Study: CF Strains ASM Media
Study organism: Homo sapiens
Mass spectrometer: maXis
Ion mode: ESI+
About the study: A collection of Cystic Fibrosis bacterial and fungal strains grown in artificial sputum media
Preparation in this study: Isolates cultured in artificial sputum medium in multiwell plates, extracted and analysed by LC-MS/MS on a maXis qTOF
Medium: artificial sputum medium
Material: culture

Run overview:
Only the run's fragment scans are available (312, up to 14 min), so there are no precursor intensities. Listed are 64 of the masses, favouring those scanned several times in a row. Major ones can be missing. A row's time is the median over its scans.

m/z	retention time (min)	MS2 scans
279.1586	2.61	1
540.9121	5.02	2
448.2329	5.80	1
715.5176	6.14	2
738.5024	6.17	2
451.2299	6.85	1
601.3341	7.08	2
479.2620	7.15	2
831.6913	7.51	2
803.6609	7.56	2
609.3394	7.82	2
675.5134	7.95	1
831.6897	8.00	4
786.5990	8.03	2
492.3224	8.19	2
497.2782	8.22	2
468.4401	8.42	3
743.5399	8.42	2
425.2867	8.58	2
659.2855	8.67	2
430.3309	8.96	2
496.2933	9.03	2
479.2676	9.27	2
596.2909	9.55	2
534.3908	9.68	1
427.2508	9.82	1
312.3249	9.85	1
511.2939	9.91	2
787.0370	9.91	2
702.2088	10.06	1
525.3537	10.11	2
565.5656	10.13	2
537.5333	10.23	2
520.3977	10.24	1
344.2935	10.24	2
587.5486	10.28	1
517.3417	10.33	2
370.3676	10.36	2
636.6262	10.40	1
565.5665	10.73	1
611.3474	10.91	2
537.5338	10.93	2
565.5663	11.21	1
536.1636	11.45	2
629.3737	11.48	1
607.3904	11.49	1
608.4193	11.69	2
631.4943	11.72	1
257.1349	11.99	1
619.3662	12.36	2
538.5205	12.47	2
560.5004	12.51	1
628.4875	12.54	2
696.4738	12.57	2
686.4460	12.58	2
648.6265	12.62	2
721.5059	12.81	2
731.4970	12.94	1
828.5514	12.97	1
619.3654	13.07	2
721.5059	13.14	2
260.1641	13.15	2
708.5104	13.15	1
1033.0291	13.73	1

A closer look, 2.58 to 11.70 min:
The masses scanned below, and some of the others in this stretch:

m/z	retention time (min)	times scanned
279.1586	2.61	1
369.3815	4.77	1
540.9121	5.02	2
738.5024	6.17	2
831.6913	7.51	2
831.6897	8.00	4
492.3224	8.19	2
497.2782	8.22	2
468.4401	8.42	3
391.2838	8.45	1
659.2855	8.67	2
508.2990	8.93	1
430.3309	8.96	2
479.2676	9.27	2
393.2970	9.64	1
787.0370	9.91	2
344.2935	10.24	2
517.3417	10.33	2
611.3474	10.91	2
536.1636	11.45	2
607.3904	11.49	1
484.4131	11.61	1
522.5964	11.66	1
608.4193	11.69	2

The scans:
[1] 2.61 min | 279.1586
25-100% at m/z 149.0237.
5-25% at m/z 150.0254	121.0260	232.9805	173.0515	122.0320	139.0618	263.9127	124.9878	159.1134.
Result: C16H23O4+; most likely C16H22O4 as [M+H]+. No structure assigned. Likely class: Benzene and substituted derivatives.
Peak formulas, by exact mass: 149.0237 C8H5O3+

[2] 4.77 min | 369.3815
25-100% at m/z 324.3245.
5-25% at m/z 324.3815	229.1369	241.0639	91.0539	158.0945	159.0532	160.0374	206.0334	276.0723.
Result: Best ion formula, uncertain: C23H49N2O+. A better scan would help confirm this.
Peak formulas, by exact mass: 91.0539 C7H7+; 324.3245 C21H42NO+ (loss of C2H7N)
Structure candidates for C23H48N2O [M+H]+, most likely first: 0.28 Stearamidopropyl dimethylamine, CCCCCCCCCCCCCCCCCC(=O)NCCCN(C)C; 0.15 N-[3-(dimethylamino)propyl]-16-methylheptadecanamide, CC(C)CCCCCCCCCCCCCCC(=O)NCCCN(C)C; 0.05 N-[1-(dimethylamino)propan-2-yl]octadecanamide, CCCCCCCCCCCCCCCCCC(=O)NC(C)CN(C)C; 0.52 other

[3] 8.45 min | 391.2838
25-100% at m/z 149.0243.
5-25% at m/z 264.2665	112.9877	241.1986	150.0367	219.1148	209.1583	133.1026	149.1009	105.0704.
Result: [M+H]+ of C24H38O4; probably Dioctyl Phthalate, CCCCCCCCOC(=O)c1ccccc1C(=O)OCCCCCCCC or a near isomer. Likely class: Benzene and substituted derivatives.
Peak formulas, by exact mass: 105.0704 C8H9+; 112.9877 C4HO4+; 149.0243 C8H5O3+

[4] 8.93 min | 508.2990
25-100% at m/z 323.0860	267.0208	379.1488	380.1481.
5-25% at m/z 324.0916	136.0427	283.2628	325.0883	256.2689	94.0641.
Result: No confident match or formula.

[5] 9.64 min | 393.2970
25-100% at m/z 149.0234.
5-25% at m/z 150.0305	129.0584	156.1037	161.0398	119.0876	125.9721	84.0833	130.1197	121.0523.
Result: Best ion formula, uncertain: C22H42NaO4+. A better scan would help confirm this.

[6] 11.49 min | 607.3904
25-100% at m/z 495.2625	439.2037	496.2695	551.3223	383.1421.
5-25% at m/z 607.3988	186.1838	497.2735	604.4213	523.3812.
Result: Best ion formula, uncertain: C38H56O4P+. A better scan would help confirm this.

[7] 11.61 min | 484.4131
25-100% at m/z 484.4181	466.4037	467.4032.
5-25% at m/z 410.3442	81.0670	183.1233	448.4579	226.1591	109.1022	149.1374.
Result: Precursor loses H2O to 466.4037. Low-mass fragments fit 109.1022 C8H13+.

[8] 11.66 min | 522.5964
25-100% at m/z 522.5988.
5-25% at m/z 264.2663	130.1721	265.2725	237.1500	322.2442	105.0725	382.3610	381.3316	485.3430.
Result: Best ion formula, uncertain: C36H76N+.

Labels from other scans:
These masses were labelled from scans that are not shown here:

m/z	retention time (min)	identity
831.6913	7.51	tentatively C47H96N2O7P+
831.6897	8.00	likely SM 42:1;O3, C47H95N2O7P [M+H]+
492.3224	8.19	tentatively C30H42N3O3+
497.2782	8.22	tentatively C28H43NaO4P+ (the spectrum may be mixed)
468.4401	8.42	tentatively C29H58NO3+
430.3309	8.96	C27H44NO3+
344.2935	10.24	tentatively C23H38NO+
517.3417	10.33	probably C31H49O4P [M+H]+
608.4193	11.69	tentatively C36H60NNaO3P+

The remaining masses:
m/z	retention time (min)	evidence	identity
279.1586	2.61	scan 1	probably C16H22O4 [M+H]+
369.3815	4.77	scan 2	tentatively C23H49N2O+
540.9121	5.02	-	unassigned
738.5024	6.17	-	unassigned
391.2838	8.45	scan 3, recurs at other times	likely Dioctyl Phthalate or an isomer, C24H38O4 [M+H]+, usually a lab contaminant (perhaps background, or a peak's tail)
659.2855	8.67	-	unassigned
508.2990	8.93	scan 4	unassigned
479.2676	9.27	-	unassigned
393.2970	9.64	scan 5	tentatively C22H42NaO4+
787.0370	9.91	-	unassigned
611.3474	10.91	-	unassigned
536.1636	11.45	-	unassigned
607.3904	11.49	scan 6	tentatively C38H56O4P+
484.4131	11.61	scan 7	unassigned
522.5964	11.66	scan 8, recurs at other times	tentatively C36H76N+ (perhaps background, or a peak's tail)